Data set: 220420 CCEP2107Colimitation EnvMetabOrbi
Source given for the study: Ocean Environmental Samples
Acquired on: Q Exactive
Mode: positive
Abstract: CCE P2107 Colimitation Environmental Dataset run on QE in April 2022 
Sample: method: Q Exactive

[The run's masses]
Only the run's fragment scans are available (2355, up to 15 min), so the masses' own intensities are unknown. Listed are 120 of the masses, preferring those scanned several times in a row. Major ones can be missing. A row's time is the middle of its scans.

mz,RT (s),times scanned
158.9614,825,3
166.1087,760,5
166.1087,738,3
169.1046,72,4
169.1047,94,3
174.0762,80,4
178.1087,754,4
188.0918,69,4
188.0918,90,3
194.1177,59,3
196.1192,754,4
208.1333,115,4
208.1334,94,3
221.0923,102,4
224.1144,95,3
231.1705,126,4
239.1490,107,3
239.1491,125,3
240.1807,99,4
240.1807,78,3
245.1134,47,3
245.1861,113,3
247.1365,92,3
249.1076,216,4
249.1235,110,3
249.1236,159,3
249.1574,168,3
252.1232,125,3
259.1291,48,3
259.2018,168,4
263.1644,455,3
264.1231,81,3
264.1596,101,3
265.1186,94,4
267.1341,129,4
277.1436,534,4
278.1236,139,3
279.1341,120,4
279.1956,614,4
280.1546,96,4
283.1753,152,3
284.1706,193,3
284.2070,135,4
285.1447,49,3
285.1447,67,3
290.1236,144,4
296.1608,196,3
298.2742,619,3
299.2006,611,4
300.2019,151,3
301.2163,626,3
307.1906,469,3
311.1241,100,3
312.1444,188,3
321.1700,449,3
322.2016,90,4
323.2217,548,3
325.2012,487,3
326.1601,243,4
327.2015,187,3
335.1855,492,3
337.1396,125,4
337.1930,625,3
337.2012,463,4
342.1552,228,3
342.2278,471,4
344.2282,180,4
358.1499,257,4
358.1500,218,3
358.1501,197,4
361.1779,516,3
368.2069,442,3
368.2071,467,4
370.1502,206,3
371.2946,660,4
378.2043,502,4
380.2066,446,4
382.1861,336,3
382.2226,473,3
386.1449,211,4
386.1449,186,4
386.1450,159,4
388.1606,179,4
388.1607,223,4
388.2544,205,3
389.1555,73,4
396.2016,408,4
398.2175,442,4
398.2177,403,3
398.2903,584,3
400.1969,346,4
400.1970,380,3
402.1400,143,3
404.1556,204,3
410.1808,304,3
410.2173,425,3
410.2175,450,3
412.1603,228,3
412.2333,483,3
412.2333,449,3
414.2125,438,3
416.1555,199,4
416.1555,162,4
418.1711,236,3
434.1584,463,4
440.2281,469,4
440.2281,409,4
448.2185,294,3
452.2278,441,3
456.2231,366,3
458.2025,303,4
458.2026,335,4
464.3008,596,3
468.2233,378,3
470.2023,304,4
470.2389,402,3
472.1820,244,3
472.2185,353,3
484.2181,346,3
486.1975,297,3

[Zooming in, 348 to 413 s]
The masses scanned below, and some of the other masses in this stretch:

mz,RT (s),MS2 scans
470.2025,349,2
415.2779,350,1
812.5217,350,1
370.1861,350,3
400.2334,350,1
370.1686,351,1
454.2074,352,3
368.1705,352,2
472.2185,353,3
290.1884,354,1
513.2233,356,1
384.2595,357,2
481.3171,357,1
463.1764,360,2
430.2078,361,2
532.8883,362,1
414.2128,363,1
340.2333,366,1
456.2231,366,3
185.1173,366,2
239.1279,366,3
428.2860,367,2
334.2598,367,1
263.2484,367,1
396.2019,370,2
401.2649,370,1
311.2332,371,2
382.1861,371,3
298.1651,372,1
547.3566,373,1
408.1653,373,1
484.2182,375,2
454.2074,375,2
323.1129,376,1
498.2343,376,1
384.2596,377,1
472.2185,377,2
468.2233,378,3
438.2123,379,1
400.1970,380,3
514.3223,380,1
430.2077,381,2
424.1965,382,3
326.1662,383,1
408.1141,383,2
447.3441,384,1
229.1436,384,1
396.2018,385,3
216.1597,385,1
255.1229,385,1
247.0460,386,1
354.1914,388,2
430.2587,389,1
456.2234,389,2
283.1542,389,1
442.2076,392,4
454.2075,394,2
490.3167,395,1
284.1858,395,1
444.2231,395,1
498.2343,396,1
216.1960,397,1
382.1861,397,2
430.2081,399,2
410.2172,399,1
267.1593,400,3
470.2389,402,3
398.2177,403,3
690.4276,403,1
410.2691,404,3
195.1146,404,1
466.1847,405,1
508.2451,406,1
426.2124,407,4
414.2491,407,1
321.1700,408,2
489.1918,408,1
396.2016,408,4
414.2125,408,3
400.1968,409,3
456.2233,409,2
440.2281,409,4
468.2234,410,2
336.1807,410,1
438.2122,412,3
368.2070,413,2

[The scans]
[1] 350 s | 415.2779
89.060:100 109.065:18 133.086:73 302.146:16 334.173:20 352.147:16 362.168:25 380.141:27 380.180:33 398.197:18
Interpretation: Small ions: 133.086 C6H13O3+, 109.065 C7H9O+, 89.060 C4H9O2+. Often a marker: 133.086 (polyethylene glycol unit), 89.060 (polyethylene glycol unit); isomers are possible.

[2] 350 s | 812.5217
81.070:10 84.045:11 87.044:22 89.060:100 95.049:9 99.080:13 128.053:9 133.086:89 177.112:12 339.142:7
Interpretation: C36H78NO18+; most likely C36H74O18 as [M+NH4]+. No structure assigned. A better scan would help confirm this. Estimated probability 0.85.
Assigned peaks:
81.070 C6H9+
87.044 C4H7O2+
89.060 C4H9O2+
95.049 C6H7O+
99.080 C6H11O+
133.086 C6H13O3+
177.112 C8H17O4+
Candidates for C36H74O18 [M+NH4]+, with the chance of each:
CCC(COCCOCCOCCOCCOCCO)(COCCOCCOCCOCCOCCO)COCCOCCOCCOCCOCCO 29%
CCC(COCCOCCOCCOCCO)(COCCOCCOCCOCCO)COCCOCCOCCOCCOCCOCCOCCO (in silico) 4%
CCC(CO)(COCCOCCOCCOCCOCCOCCOCCO)COCCOCCOCCOCCOCCOCCOCCOCCO (in silico) 3%
other 64%

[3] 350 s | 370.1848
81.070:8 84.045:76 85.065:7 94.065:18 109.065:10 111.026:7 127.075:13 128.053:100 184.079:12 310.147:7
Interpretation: Small ions: 127.075 C7H11O2+, 109.065 C7H9O+, 94.065 C6H8N+, 85.065 C5H9O+, 84.045 C4H6NO+, 81.070 C6H9+. Often a marker: 84.045 (glutamate or glutamine fragment); isomers are possible.

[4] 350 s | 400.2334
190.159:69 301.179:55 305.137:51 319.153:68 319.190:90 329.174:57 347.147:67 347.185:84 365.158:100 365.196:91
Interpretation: The ion is C20H34NO7+.

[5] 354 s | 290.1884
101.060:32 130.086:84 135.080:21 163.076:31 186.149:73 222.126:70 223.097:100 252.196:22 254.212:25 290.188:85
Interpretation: Likely calcium adduct ion: CaC12H30N2O3+. Estimated probability 0.51.

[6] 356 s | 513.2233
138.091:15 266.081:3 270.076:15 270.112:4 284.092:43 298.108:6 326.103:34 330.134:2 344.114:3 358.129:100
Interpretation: Ranked ion formulas (unconfirmed): C27H33N2O8+, score 0.89. Under C27H33N2O8+: peaks explained: 358.129 C19H20NO6+, 326.103 C18H16NO5+, 298.108 C17H16NO4+, 284.092 C16H14NO4+, 270.076 C15H12NO4+, 138.091 C8H12NO+.

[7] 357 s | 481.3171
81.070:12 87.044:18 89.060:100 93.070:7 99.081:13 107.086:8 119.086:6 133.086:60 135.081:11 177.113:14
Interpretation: Ranked ion formulas (unconfirmed): C27H45O7+, score 0.57. Top candidate: [M+H]+ of C27H44O7. Under C27H45O7+: assigned ions: 135.081 C9H11O+, 119.086 C9H11+, 107.086 C8H11+, 99.081 C6H11O+, 93.070 C7H9+, 87.044 C4H7O2+, 81.070 C6H9+.

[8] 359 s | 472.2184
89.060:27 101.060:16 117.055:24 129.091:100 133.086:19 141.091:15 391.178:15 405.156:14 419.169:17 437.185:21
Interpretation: C22H34NO10+; most likely C22H30O10 as [M+NH4]+. No structure assigned. Estimated probability 0.89.
Assigned peaks:
89.060 C4H9O2+
101.060 C5H9O2+
117.055 C5H9O3+
129.091 C7H13O2+
133.086 C6H13O3+
141.091 C8H13O2+

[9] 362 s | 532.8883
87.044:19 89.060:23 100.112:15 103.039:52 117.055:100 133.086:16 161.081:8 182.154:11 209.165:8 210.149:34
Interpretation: Small ions: 161.081 C7H13O4+, 133.086 C6H13O3+, 117.055 C5H9O3+, 103.039 C4H7O3+, 100.112 C6H14N+, 89.060 C4H9O2+, 87.044 C4H7O2+. Often a marker: 133.086 (polyethylene glycol unit), 89.060 (polyethylene glycol unit); isomers are possible.

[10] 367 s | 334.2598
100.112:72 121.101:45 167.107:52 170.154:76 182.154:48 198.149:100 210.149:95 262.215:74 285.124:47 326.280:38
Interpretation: Small ions: 170.154 C10H20NO+, 121.101 C9H13+, 100.112 C6H14N+.

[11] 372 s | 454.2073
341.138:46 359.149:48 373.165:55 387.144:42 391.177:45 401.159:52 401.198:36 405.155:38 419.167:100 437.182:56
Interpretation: C22H32NO9+; most likely C22H28O9 as [M+NH4]+. No structure assigned. Estimated probability 0.97.
Assigned peaks:
341.138 C20H21O5+
359.149 C20H23O6+
373.165 C21H25O6+
387.144 C21H23O7+
405.155 C21H25O8+
437.182 C22H29O9+ (loss of NH3)

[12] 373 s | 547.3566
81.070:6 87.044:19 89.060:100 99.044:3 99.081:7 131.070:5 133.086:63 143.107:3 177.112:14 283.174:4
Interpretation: Small ions: 133.086 C6H13O3+, 99.081 C6H11O+, 89.060 C4H9O2+, 87.044 C4H7O2+, 81.070 C6H9+. Often a marker: 133.086 (polyethylene glycol unit), 89.060 (polyethylene glycol unit); isomers are possible.

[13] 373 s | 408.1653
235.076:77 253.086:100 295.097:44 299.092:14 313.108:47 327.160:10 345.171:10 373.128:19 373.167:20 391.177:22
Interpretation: C20H26NO8+; most likely C20H22O8 as [M+NH4]+. No structure assigned.

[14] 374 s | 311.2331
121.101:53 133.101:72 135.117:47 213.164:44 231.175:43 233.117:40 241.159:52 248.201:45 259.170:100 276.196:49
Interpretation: Losses from the precursor: H2O + NH3 to 276.196. Small ions: 135.117 C10H15+, 133.101 C10H13+, 121.101 C9H13+. Ranked ion formulas (unconfirmed): C17H31N2O3+, score 0.31.

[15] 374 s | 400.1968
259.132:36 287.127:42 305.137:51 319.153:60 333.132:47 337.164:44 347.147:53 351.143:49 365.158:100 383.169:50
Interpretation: C19H30NO8+; most likely C19H26O8 as [M+NH4]+. No structure assigned.

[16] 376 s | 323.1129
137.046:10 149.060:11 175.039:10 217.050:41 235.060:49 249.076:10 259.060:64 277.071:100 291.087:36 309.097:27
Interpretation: C16H19O7+; most likely C16H18O7 as [M+H]+. No structure assigned. Estimated probability 0.87.
Assigned peaks:
149.060 C9H9O2+
175.039 C10H7O3+
217.050 C12H9O4+
235.060 C12H11O5+ (loss of C4H8O2)
249.076 C13H13O5+ (loss of C3H6O2)
259.060 C14H11O5+
277.071 C14H13O6+ (loss of C2H6O)
291.087 C15H15O6+ (loss of CH4O)
309.097 C15H17O7+ (loss of CH2)

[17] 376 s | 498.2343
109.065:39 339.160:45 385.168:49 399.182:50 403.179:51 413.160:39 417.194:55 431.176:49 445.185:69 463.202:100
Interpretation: C24H36NO10+; most likely C24H32O10 as [M+NH4]+. No structure assigned. Estimated probability 0.95.
Assigned peaks:
109.065 C7H9O+
339.160 C21H23O4+
399.182 C23H27O6+
413.160 C23H25O7+

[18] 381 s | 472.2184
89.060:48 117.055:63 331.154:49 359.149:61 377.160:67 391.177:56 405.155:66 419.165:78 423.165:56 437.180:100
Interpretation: C22H34NO10+; most likely C22H30O10 as [M+NH4]+. No structure assigned. Estimated probability 0.96.
Assigned peaks:
89.060 C4H9O2+
117.055 C5H9O3+
331.154 C19H23O5+
359.149 C20H23O6+
377.160 C20H25O7+
405.155 C21H25O8+
423.165 C21H27O9+

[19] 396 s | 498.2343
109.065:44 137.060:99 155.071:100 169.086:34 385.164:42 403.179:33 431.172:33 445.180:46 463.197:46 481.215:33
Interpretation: C24H36NO10+; most likely C24H32O10 as [M+NH4]+. No structure assigned. Estimated probability 0.94.
Assigned peaks:
109.065 C7H9O+
137.060 C8H9O2+
155.071 C8H11O3+
169.086 C9H13O3+
385.164 C22H25O6+
463.197 C24H31O9+ (loss of H2O + NH3)

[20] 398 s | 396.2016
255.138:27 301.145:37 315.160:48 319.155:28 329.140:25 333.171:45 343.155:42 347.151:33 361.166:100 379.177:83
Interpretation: C20H30NO7+; most likely C20H26O7 as [M+NH4]+. No structure assigned. Estimated probability 0.98.
Assigned peaks:
255.138 C17H19O2+
301.145 C18H21O4+
315.160 C19H23O4+
329.140 C19H21O5+
361.166 C20H25O6+ (loss of H2O + NH3)

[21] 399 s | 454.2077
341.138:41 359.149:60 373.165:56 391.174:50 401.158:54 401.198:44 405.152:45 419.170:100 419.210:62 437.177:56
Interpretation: The ion is C22H32NO9+. Estimated probability 1.00.
Assigned peaks:
341.138 C20H21O5+
359.149 C20H23O6+
373.165 C21H25O6+
419.170 C22H27O8+ (loss of H2O + NH3)

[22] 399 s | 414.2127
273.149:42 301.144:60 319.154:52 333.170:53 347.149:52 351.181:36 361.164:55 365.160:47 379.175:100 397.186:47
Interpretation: C20H32NO8+; most likely C20H28O8 as [M+NH4]+. No structure assigned. Estimated probability 0.98.
Assigned peaks:
273.149 C17H21O3+
301.144 C18H21O4+
319.154 C18H23O5+
333.170 C19H25O5+
347.149 C19H23O6+
351.181 C19H27O6+ (loss of CH5NO2)
361.164 C20H25O6+ (loss of 2 H2O + NH3)
365.160 C19H25O7+
379.175 C20H27O7+ (loss of H2O + NH3)
397.186 C20H29O8+ (loss of NH3)

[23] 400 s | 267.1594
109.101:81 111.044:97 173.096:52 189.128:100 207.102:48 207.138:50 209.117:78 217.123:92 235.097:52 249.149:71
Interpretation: The ion is C15H23O4+. Estimated probability 1.00.
Assigned peaks:
109.101 C8H13+
111.044 C6H7O2+
173.096 C12H13O+
189.128 C13H17O+ (loss of C2H6O3)
207.102 C12H15O3+ (loss of C3H8O)
207.138 C13H19O2+ (loss of C2H4O2)
209.117 C12H17O3+ (loss of C3H6O)
217.123 C14H17O2+
249.149 C15H21O3+ (loss of H2O)

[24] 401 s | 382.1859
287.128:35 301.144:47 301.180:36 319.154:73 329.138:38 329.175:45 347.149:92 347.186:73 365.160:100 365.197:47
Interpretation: C19H28NO7+; most likely C19H24O7 as [M+NH4]+. No structure assigned. Estimated probability 0.95.
Assigned peaks:
287.128 C17H19O4+
301.144 C18H21O4+
319.154 C18H23O5+ (loss of CH5NO2)
329.138 C19H21O5+ (loss of 2 H2O + NH3)
347.149 C19H23O6+ (loss of H2O + NH3)
365.160 C19H25O7+ (loss of NH3)

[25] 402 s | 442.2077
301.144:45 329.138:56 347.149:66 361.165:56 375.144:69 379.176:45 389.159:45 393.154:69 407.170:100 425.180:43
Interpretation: The ion is C21H32NO9+. Estimated probability 1.00.
Assigned peaks:
301.144 C18H21O4+
329.138 C19H21O5+
347.149 C19H23O6+
361.165 C20H25O6+
375.144 C20H23O7+
379.176 C20H27O7+ (loss of CH5NO2)
389.159 C21H25O7+ (loss of 2 H2O + NH3)
393.154 C20H25O8+
407.170 C21H27O8+ (loss of H2O + NH3)
425.180 C21H29O9+ (loss of NH3)

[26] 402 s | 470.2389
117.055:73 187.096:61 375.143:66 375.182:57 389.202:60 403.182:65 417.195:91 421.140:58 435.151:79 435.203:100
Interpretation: C23H36NO9+; most likely C23H32O9 as [M+NH4]+. No structure assigned. Estimated probability 0.93.
Assigned peaks:
117.055 C5H9O3+
187.096 C9H15O4+
375.143 C20H23O7+
375.182 C21H27O6+
435.203 C23H31O8+ (loss of H2O + NH3)

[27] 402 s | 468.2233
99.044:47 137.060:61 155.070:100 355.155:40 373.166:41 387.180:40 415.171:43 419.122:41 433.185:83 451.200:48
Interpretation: C23H34NO9+; most likely C23H30O9 as [M+NH4]+. No structure assigned. Estimated probability 0.98.
Assigned peaks:
99.044 C5H7O2+
137.060 C8H9O2+
155.070 C8H11O3+
355.155 C21H23O5+
373.166 C21H25O6+
387.180 C22H27O6+

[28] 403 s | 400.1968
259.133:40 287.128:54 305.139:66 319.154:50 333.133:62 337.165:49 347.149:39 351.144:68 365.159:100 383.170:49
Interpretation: C19H30NO8+; most likely C19H26O8 as [M+NH4]+. No structure assigned. Estimated probability 0.98.
Assigned peaks:
259.133 C16H19O3+
287.128 C17H19O4+
305.139 C17H21O5+
319.154 C18H23O5+
333.133 C18H21O6+
337.165 C18H25O6+ (loss of CH5NO2)
347.149 C19H23O6+ (loss of 2 H2O + NH3)
351.144 C18H23O7+
365.159 C19H25O7+ (loss of H2O + NH3)
383.170 C19H27O8+ (loss of NH3)

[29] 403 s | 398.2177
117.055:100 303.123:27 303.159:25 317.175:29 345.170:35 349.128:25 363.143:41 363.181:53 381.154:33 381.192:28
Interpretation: C20H32NO7+; most likely C20H28O7 as [M+NH4]+. No structure assigned. Estimated probability 0.97.
Assigned peaks:
117.055 C5H9O3+
303.123 C17H19O5+
303.159 C18H23O4+
317.175 C19H25O4+
345.170 C20H25O5+ (loss of 2 H2O + NH3)
363.181 C20H27O6+ (loss of H2O + NH3)
381.192 C20H29O7+ (loss of NH3)

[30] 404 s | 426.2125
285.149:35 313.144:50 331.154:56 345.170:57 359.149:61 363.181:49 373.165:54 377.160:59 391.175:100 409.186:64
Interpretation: C21H32NO8+; most likely C21H28O8 as [M+NH4]+. No structure assigned. Estimated probability 0.96.
Assigned peaks:
285.149 C18H21O3+
313.144 C19H21O4+
331.154 C19H23O5+
345.170 C20H25O5+
359.149 C20H23O6+
363.181 C20H27O6+ (loss of CH5NO2)
373.165 C21H25O6+ (loss of 2 H2O + NH3)
377.160 C20H25O7+
391.175 C21H27O7+ (loss of H2O + NH3)
409.186 C21H29O8+ (loss of NH3)

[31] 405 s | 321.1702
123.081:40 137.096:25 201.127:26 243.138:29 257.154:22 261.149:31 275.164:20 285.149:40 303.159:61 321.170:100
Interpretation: The ion is C18H25O5+. Estimated probability 1.00.
Assigned peaks:
123.081 C8H11O+
137.096 C9H13O+
201.127 C14H17O+
243.138 C16H19O2+ (loss of C2H6O3)
257.154 C17H21O2+ (loss of CH2O2 + H2O)
261.149 C16H21O3+ (loss of C2H4O2)
275.164 C17H23O3+ (loss of CH2O2)
285.149 C18H21O3+ (loss of 2 H2O)
303.159 C18H23O4+ (loss of H2O)
321.170 C18H25O5+ (precursor)

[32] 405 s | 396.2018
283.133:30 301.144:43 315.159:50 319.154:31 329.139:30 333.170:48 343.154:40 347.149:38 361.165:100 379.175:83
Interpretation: C20H30NO7+; most likely C20H26O7 as [M+NH4]+. No structure assigned. Estimated probability 0.97.
Assigned peaks:
283.133 C18H19O3+
301.144 C18H21O4+
315.159 C19H23O4+
319.154 C18H23O5+ (loss of C2H7NO2)
329.139 C19H21O5+
333.170 C19H25O5+ (loss of CH5NO2)
343.154 C20H23O5+ (loss of 2 H2O + NH3)
347.149 C19H23O6+
361.165 C20H25O6+ (loss of H2O + NH3)
379.175 C20H27O7+ (loss of NH3)

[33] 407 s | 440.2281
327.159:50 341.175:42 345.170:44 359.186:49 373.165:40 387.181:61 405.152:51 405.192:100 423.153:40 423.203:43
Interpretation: C22H34NO8+; most likely C22H30O8 as [M+NH4]+. No structure assigned. Estimated probability 0.96.
Assigned peaks:
327.159 C20H23O4+
341.175 C21H25O4+
345.170 C20H25O5+
359.186 C21H27O5+
373.165 C21H25O6+
387.181 C22H27O6+ (loss of 2 H2O + NH3)
405.192 C22H29O7+ (loss of H2O + NH3)
423.203 C22H31O8+ (loss of NH3)

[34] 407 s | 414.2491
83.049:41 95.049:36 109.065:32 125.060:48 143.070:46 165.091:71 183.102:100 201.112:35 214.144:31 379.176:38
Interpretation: C21H36NO7+; most likely C21H35NO7 as [M+H]+. No structure assigned. Estimated probability 0.88.
Assigned peaks:
83.049 C5H7O+
95.049 C6H7O+
109.065 C7H9O+
125.060 C7H9O2+
143.070 C7H11O3+
165.091 C10H13O2+
183.102 C10H15O3+
201.112 C10H17O4+
214.144 C11H20NO3+

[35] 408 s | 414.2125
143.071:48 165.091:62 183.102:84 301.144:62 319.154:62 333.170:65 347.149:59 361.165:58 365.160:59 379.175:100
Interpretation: C20H32NO8+; most likely C20H28O8 as [M+NH4]+. No structure assigned. Estimated probability 0.98.
Assigned peaks:
143.071 C7H11O3+
165.091 C10H13O2+
183.102 C10H15O3+
301.144 C18H21O4+
319.154 C18H23O5+
333.170 C19H25O5+
347.149 C19H23O6+
361.165 C20H25O6+ (loss of 2 H2O + NH3)
365.160 C19H25O7+
379.175 C20H27O7+ (loss of H2O + NH3)

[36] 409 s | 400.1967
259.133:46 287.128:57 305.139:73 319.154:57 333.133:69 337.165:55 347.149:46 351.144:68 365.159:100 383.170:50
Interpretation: C19H30NO8+; most likely C19H26O8 as [M+NH4]+. No structure assigned. Estimated probability 0.98.
Assigned peaks:
259.133 C16H19O3+
287.128 C17H19O4+
305.139 C17H21O5+
319.154 C18H23O5+
333.133 C18H21O6+
337.165 C18H25O6+ (loss of CH5NO2)
347.149 C19H23O6+ (loss of 2 H2O + NH3)
351.144 C18H23O7+
365.159 C19H25O7+ (loss of H2O + NH3)
383.170 C19H27O8+ (loss of NH3)

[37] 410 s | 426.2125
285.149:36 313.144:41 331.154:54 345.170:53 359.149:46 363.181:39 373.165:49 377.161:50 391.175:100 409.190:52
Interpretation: C21H32NO8+; most likely C21H28O8 as [M+NH4]+. No structure assigned. Estimated probability 0.96.
Assigned peaks:
285.149 C18H21O3+
313.144 C19H21O4+
331.154 C19H23O5+
345.170 C20H25O5+
359.149 C20H23O6+
363.181 C20H27O6+ (loss of CH5NO2)
373.165 C21H25O6+ (loss of 2 H2O + NH3)
391.175 C21H27O7+ (loss of H2O + NH3)

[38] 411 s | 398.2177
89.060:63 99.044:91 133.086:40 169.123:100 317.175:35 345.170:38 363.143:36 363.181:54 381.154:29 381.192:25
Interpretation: C20H32NO7+; most likely C20H28O7 as [M+NH4]+. No structure assigned. Estimated probability 0.98.
Assigned peaks:
89.060 C4H9O2+
99.044 C5H7O2+
133.086 C6H13O3+
169.123 C10H17O2+
317.175 C19H25O4+
345.170 C20H25O5+ (loss of 2 H2O + NH3)
363.181 C20H27O6+ (loss of H2O + NH3)
381.192 C20H29O7+ (loss of NH3)

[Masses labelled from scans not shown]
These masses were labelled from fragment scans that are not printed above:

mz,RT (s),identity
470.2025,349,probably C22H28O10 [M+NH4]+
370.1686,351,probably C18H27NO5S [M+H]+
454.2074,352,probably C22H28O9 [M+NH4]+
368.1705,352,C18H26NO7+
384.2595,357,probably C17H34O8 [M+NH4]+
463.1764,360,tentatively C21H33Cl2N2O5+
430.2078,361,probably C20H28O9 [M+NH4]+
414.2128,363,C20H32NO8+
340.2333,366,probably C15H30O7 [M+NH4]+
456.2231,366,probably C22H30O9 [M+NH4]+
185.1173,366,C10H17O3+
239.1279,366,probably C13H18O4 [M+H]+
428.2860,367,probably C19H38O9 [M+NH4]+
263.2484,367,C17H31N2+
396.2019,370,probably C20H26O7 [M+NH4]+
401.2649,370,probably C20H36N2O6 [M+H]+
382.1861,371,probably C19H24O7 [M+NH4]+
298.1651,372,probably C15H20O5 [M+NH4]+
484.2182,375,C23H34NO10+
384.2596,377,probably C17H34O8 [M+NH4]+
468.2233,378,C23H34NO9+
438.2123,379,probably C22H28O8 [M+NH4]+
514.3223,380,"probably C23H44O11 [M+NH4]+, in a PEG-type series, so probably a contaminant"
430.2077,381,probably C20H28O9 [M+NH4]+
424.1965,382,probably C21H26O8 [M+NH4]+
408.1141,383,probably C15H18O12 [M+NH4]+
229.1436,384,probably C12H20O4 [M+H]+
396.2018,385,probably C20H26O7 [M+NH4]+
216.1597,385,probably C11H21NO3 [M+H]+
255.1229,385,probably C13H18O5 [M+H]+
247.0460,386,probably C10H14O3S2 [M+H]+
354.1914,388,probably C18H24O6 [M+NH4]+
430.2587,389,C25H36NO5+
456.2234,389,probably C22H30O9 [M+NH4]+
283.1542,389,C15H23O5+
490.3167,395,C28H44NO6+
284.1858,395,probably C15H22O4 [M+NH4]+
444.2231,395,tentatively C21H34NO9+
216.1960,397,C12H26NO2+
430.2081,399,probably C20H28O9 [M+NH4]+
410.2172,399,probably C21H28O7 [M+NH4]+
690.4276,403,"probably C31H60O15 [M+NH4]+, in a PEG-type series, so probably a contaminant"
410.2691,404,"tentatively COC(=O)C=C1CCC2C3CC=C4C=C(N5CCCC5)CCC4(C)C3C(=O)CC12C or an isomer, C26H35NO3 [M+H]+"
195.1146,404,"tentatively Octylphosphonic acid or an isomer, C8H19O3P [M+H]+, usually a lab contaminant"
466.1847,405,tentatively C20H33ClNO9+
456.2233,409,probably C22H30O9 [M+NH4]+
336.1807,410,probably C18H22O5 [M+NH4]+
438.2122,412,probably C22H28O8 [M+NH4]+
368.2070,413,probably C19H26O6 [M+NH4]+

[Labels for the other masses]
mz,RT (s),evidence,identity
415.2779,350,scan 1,not assigned
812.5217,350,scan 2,"probably C36H74O18 [M+NH4]+, in a PEG-type series, so probably a contaminant"
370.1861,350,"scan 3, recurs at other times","not assigned (perhaps background, or a peak's tail)"
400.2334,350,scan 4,probably C20H34NO7+
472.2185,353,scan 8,probably C22H30O10 [M+NH4]+
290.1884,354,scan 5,probably a calcium adduct ion
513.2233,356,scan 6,not assigned
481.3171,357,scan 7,not assigned
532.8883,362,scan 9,not assigned
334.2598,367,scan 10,not assigned
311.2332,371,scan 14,not assigned
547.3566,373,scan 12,not assigned
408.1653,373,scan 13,probably C20H22O8 [M+NH4]+
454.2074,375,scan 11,probably C22H28O9 [M+NH4]+
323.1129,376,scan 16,probably C16H18O7 [M+H]+
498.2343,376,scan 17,probably C24H32O10 [M+NH4]+
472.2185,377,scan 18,probably C22H30O10 [M+NH4]+
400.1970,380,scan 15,probably C19H26O8 [M+NH4]+
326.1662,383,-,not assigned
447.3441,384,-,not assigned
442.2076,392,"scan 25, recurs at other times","C21H32NO9+ (perhaps background, or a peak's tail)"
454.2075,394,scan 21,C22H32NO9+
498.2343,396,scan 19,probably C24H32O10 [M+NH4]+
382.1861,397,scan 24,probably C19H24O7 [M+NH4]+
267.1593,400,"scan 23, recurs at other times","C15H23O4+ (perhaps background, or a peak's tail)"
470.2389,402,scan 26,probably C23H32O9 [M+NH4]+
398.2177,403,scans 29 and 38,probably C20H28O7 [M+NH4]+
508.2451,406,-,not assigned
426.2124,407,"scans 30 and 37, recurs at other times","probably C21H28O8 [M+NH4]+ (perhaps background, or a peak's tail)"
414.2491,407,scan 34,probably C21H35NO7 [M+H]+
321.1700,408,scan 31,C18H25O5+
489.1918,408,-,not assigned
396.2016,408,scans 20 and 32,probably C20H26O7 [M+NH4]+
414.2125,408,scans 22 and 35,probably C20H28O8 [M+NH4]+
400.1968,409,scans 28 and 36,probably C19H26O8 [M+NH4]+
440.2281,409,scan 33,probably C22H30O8 [M+NH4]+
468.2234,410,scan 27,probably C23H30O9 [M+NH4]+